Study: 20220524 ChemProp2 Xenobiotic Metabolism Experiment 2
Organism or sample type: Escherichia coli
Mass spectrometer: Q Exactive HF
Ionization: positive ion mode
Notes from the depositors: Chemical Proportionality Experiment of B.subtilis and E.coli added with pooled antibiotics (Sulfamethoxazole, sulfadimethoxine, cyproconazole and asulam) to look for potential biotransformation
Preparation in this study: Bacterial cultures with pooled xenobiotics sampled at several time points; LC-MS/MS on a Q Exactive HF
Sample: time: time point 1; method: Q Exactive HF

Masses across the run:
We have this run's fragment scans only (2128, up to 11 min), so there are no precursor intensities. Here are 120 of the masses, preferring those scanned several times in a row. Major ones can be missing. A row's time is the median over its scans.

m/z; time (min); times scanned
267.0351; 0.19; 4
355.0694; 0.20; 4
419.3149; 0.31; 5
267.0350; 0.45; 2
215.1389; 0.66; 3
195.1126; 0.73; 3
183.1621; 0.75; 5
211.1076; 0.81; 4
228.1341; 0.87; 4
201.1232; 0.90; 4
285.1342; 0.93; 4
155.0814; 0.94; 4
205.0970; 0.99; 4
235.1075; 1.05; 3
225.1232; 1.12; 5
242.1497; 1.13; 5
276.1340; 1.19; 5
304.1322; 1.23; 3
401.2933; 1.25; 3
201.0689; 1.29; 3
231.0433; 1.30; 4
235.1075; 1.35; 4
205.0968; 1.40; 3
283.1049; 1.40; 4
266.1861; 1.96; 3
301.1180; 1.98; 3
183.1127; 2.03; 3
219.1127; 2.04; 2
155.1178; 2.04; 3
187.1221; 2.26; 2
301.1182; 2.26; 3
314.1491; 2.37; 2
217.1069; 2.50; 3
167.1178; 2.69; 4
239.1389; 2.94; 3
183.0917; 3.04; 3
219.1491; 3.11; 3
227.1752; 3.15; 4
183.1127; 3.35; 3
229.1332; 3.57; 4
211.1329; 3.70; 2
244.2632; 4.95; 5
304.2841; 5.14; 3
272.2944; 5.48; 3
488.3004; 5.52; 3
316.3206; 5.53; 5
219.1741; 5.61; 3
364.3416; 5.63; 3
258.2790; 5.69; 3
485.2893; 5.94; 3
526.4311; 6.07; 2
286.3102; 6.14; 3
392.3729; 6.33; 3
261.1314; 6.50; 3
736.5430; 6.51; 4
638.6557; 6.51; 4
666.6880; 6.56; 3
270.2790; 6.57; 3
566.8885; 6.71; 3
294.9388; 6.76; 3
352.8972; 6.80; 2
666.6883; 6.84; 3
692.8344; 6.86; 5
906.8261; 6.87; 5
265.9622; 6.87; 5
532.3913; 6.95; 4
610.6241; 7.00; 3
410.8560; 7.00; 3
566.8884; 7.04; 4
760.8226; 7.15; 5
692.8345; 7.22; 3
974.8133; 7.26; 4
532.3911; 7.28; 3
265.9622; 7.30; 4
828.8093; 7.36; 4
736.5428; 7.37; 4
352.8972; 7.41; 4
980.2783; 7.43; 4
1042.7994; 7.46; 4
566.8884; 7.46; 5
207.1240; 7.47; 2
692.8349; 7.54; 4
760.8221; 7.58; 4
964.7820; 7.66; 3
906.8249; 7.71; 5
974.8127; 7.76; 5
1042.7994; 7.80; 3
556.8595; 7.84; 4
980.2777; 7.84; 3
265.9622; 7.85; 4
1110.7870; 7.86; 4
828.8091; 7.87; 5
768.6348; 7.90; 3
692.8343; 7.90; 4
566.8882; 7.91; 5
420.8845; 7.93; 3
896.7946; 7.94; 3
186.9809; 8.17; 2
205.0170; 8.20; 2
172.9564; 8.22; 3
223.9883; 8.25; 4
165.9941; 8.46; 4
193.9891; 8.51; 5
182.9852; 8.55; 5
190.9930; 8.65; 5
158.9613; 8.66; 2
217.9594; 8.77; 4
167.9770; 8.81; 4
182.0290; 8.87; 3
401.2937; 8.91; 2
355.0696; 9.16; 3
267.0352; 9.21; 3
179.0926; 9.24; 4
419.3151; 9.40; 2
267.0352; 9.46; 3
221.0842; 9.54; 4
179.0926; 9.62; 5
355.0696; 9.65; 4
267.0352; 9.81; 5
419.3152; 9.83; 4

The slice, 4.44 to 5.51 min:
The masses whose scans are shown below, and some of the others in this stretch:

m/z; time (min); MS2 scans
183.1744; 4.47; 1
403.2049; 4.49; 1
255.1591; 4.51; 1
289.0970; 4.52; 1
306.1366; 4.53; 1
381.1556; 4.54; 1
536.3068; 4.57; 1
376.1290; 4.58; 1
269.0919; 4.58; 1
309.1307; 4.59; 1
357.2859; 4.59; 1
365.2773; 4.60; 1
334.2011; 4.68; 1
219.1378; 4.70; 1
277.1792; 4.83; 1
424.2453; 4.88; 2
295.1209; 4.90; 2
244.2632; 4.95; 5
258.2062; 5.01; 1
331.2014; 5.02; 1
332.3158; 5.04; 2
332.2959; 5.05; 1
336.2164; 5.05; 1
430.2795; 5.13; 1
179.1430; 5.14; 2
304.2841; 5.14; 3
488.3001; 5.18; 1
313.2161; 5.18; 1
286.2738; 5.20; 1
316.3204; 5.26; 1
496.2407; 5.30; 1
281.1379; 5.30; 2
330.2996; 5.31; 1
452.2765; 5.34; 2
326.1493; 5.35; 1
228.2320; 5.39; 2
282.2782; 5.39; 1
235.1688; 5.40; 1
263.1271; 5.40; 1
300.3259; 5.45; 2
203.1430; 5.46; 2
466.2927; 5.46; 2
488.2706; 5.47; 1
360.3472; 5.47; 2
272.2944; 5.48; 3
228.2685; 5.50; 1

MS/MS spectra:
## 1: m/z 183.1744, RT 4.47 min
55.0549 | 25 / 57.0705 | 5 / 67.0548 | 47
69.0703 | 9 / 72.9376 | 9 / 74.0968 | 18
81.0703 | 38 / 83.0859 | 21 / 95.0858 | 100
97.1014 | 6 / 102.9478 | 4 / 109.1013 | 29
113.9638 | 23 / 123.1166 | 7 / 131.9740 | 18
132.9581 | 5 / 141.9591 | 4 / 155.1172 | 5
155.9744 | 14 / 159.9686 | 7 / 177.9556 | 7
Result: The ion is C12H23O+.
Ranked candidates for C12H22O [M+H]+: dodec-6-en-2-one, CCCCCC=CCCCC(C)=O (0.05); none of these (0.95)
Peak formulas, by exact mass: 55.0549 C4H7+; 57.0705 C4H9+; 67.0548 C5H7+; 69.0703 C5H9+; 81.0703 C6H9+; 83.0859 C6H11+; 95.0858 C7H11+ loss of C5H12O; 97.1014 C7H13+ loss of C5H10O; 109.1013 C8H13+ loss of C4H10O; 123.1166 C9H15+ loss of C3H8O

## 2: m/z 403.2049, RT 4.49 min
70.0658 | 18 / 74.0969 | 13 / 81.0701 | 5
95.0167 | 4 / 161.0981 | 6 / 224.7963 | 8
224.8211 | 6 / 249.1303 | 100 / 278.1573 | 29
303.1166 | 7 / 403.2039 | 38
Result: Candidate ion formulas, none certain: C22H31N2O3S+ 0.79. Top candidate: [M+H]+ of C22H30N2O3S. Under C22H31N2O3S+: peaks explained: 303.1166 C16H19N2O2S+, 278.1573 C16H24NOS+, 249.1303 C15H21OS+, 95.0167 C2H7O2S+, 81.0701 C6H9+, 74.0969 C4H12N+, 70.0658 C4H8N+. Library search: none.

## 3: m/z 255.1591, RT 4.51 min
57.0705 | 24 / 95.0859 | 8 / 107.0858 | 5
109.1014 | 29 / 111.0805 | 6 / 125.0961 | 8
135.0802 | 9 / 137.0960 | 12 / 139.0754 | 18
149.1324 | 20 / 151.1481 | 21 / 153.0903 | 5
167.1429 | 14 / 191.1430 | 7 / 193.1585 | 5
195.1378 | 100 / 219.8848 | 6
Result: The ion is C14H23O4+.
Peak formulas, by exact mass: 57.0705 C4H9+; 95.0859 C7H11+; 107.0858 C8H11+; 109.1014 C8H13+; 111.0805 C7H11O+; 125.0961 C8H13O+; 135.0802 C9H11O+; 137.0960 C9H13O+; 139.0754 C8H11O2+; 149.1324 C11H17+; 151.1481 C11H19+; 153.0903 C9H13O2+; 167.1429 C11H19O+ loss of C3H4O3; 191.1430 C13H19O+ loss of CH2O2 + H2O; 193.1585 C13H21O+ loss of CH2O3; 195.1378 C12H19O2+ loss of C2H4O2

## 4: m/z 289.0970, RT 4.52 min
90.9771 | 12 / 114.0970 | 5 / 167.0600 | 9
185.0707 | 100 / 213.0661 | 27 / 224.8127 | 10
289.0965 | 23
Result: Tentatively Eudistomin y1, O=C(c1ccc(O)cc1)c1nccc2c1[nH]c1ccccc12 (C18H12N2O2, [M+H]+).
Ranked candidates for C18H12N2O2 [M+H]+: Eudistomin y1, O=C(c1ccc(O)cc1)c1nccc2c1[nH]c1ccccc12 (0.53); none of these (0.47)
Peak formulas, by exact mass: 167.0600 C11H7N2+; 185.0707 C11H9N2O+; 213.0661 C12H9N2O2+ loss of C6H4; 289.0965 C18H13N2O2+ precursor

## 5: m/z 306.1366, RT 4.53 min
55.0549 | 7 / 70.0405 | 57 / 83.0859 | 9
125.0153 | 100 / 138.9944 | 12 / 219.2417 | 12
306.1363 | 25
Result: Likely formula C16H20ClN3O ([M+H]+, ion C16H21ClN3O+). Likely class: Benzene and substituted derivatives.
Ranked candidates for C16H20ClN3O [M+H]+: CC(C)(C1CC1)C(O)(Cn1cncn1)c1ccc(Cl)cc1 (0.20); none of these (0.80)
Peak formulas, by exact mass: 55.0549 C4H7+; 83.0859 C6H11+; 125.0153 C7H6Cl+; 138.9944 C7H4ClO+; 306.1363 C16H21ClN3O+ precursor

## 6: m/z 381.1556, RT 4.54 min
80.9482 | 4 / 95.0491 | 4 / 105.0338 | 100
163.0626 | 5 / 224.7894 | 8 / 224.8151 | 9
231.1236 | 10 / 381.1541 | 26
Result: Tentative composition C20H21N4O4+.
Ranked candidates for C20H20N4O4 [M+H]+: CCC(C)C(C(=O)O)N(C(=O)c1ccccc1)C(=O)c1cccc(N=[N+]=[N-])c1 (in silico) (0.12); none of these (0.88)
Peak formulas, by exact mass: 95.0491 C6H7O+; 105.0338 C7H5O+; 231.1236 C12H15N4O+; 381.1541 C20H21N4O4+ precursor

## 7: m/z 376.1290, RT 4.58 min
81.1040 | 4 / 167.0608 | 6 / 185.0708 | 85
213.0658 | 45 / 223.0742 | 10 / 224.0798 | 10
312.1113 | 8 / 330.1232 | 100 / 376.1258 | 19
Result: Likely formula C21H17N3O4 ([M+H]+, ion C21H18N3O4+).
Ranked candidates for C21H17N3O4 [M+H]+: O=C(NC(Cc1ccc(O)cc1)C(=O)O)c1nccc2c1[nH]c1ccccc12 (in silico) (0.16); O=C(NC(Cc1ccc(O)cc1)C(=O)O)c1cc2c(cn1)[nH]c1ccccc12 (0.11); none of these (0.73)
Peak formulas, by exact mass: 167.0608 C11H7N2+; 185.0708 C11H9N2O+; 213.0658 C12H9N2O2+; 223.0742 C13H9N3O+•; 330.1232 C20H16N3O2+ loss of CH2O2; 376.1258 C21H18N3O4+ precursor

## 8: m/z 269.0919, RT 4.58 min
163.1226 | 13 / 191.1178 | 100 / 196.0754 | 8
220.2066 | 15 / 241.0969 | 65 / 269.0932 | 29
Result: Tentative composition C15H13N2O3+. Another ion of the same compound would help confirm this.

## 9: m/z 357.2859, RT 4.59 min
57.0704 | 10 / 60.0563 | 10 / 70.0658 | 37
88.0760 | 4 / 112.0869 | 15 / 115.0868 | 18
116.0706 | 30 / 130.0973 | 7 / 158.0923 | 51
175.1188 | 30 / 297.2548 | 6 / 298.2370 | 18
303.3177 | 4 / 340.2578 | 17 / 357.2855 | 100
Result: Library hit: Arg-C12:0; C18H36N4O3; [M+H]+; C(=O)(CCCCCCCCCCC)NC(CCCNC(=N)N)C(=O)O. Chain isomers are possible.
Peak formulas, by exact mass: 57.0704 C4H9+; 70.0658 C4H8N+; 88.0760 C4H10NO+; 112.0869 C5H10N3+; 115.0868 C5H11N2O+; 116.0706 C5H10NO2+; 130.0973 C5H12N3O+; 158.0923 C6H12N3O2+; 175.1188 C6H15N4O2+; 297.2548 C17H33N2O2+ loss of CH4N2O; 298.2370 C17H32NO3+ loss of CH5N3; 357.2855 C18H37N4O3+ precursor

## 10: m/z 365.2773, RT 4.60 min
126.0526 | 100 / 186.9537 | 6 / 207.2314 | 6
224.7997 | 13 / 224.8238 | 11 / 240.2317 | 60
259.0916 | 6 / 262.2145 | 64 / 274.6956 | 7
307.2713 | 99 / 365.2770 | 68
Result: [M+Na]+ of C19H38N2O3: Lauramidopropyl betaine, CCCCCCCCCCCC(=O)NCCC[N+](C)(C)CC(=O)[O-], or an isomer much like it. Likely class: Carboxylic acids and derivatives.
Peak formulas, by exact mass: 126.0526 C4H9NNaO2+; 240.2317 C15H30NO+; 262.2145 C15H29NNaO+; 307.2713 C17H36N2NaO+ loss of C2H2O2; 365.2770 C19H38N2NaO3+ precursor

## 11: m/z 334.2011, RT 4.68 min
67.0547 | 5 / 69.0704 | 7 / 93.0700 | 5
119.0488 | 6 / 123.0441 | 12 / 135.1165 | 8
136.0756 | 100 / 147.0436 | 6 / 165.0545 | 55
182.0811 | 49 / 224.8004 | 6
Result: Likely formula C19H27NO4 ([M+H]+, ion C19H28NO4+). Likely class: Carboxylic acids and derivatives.
Peak formulas, by exact mass: 67.0547 C5H7+; 69.0704 C5H9+; 93.0700 C7H9+; 119.0488 C8H7O+; 123.0441 C7H7O2+; 135.1165 C10H15+; 136.0756 C8H10NO+; 147.0436 C9H7O2+; 165.0545 C9H9O3+; 182.0811 C9H12NO3+

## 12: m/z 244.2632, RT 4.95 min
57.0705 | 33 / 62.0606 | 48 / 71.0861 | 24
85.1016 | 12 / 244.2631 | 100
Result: Likely formula C15H33NO ([M+H]+, ion C15H34NO+).
Ranked candidates for C15H33NO [M+H]+: 2-(tridecan-2-ylamino)ethanol, CCCCCCCCCCCC(C)NCCO (0.16); none of these (0.84)
Peak formulas, by exact mass: 57.0705 C4H9+; 62.0606 C2H8NO+; 71.0861 C5H11+; 85.1016 C6H13+; 244.2631 C15H34NO+ precursor

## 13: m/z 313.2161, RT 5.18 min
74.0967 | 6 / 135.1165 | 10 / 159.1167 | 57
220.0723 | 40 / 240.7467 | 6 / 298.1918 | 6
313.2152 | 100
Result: Tentative composition C21H29O2+.
Peak formulas, by exact mass: 135.1165 C10H15+; 159.1167 C12H15+; 313.2152 C21H29O2+ precursor

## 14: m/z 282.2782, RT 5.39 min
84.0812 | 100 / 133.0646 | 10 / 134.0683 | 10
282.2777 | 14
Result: The ion is C18H36NO+. A better scan would help confirm this.
Peak formulas, by exact mass: 84.0812 C5H10N+; 282.2777 C18H36NO+ precursor

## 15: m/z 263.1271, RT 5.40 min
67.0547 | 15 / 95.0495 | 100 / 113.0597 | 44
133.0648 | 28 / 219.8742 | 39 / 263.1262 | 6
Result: Tentative composition C15H19O4+.
Peak formulas, by exact mass: 67.0547 C5H7+; 95.0495 C6H7O+; 113.0597 C6H9O2+; 133.0648 C9H9O+; 263.1262 C15H19O4+ precursor

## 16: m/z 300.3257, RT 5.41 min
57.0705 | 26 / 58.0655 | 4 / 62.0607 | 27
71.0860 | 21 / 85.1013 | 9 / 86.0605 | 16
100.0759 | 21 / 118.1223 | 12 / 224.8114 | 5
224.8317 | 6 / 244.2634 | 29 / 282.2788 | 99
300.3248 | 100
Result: Likely formula C19H41NO ([M+H]+, ion C19H42NO+).

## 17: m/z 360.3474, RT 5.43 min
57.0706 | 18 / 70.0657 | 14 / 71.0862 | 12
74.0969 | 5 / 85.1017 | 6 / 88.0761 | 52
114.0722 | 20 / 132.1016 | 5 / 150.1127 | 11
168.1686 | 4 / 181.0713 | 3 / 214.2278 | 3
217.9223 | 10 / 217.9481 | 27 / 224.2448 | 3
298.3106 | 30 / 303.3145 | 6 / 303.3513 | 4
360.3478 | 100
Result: Tentative composition C21H46NO3+.
Peak formulas, by exact mass: 57.0706 C4H9+; 70.0657 C4H8N+; 71.0862 C5H11+; 74.0969 C4H12N+; 85.1017 C6H13+; 88.0761 C4H10NO+; 132.1016 C6H14NO2+; 150.1127 C6H16NO3+; 298.3106 C19H40NO+ loss of C2H6O2; 360.3478 C21H46NO3+ precursor

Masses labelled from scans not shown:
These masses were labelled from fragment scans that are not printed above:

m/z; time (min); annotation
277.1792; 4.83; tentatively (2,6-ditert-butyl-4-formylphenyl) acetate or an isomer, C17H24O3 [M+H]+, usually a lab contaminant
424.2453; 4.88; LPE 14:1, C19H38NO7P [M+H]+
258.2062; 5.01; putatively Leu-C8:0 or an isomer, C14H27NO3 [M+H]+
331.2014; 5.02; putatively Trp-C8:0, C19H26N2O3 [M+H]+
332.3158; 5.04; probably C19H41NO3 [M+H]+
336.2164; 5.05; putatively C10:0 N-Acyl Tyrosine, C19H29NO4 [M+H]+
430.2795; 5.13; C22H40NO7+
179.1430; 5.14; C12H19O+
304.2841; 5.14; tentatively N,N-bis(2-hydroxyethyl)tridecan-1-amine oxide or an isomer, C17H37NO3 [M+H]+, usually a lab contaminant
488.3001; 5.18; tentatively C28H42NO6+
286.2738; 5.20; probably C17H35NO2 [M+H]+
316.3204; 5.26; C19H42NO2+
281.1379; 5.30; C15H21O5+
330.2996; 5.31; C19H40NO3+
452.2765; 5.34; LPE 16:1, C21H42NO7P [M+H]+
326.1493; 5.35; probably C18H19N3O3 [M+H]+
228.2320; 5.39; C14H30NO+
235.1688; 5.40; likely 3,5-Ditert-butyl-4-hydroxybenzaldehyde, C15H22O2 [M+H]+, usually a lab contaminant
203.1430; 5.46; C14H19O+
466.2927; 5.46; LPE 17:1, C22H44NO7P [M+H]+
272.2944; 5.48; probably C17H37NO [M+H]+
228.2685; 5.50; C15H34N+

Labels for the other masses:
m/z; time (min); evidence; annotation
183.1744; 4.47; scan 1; C12H23O+
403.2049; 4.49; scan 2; no label
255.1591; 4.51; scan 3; C14H23O4+
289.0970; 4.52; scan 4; tentatively Eudistomin y1, C18H12N2O2 [M+H]+
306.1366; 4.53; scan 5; probably C16H20ClN3O [M+H]+
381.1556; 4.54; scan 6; tentatively C20H21N4O4+
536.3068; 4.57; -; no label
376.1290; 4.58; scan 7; probably C21H17N3O4 [M+H]+
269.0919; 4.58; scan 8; tentatively C15H13N2O3+
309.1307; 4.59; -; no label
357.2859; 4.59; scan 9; putatively Arg-C12:0 or an isomer, C18H36N4O3 [M+H]+
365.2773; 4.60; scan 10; Lauramidopropyl betaine or an isomer, C19H38N2O3 [M+Na]+, usually a lab contaminant
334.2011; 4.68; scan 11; probably C19H27NO4 [M+H]+
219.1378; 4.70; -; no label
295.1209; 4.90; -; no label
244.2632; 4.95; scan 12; probably C15H33NO [M+H]+
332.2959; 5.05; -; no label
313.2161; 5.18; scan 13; tentatively C21H29O2+
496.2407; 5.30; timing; probably [M+2Na-H]+ of the molecule that gives 452.2765 (LPE 16:1)
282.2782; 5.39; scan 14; probably C18H36NO+
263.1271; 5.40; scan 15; tentatively C15H19O4+
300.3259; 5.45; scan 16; probably C19H41NO [M+H]+
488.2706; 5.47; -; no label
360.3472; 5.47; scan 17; tentatively C21H46NO3+

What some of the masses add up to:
- At 5.34 min, 2 masses probably come from one molecule, LPE 16:1 (C21H42NO7P): 452.2765 [M+H]+ and 496.2407 [M+2Na-H]+.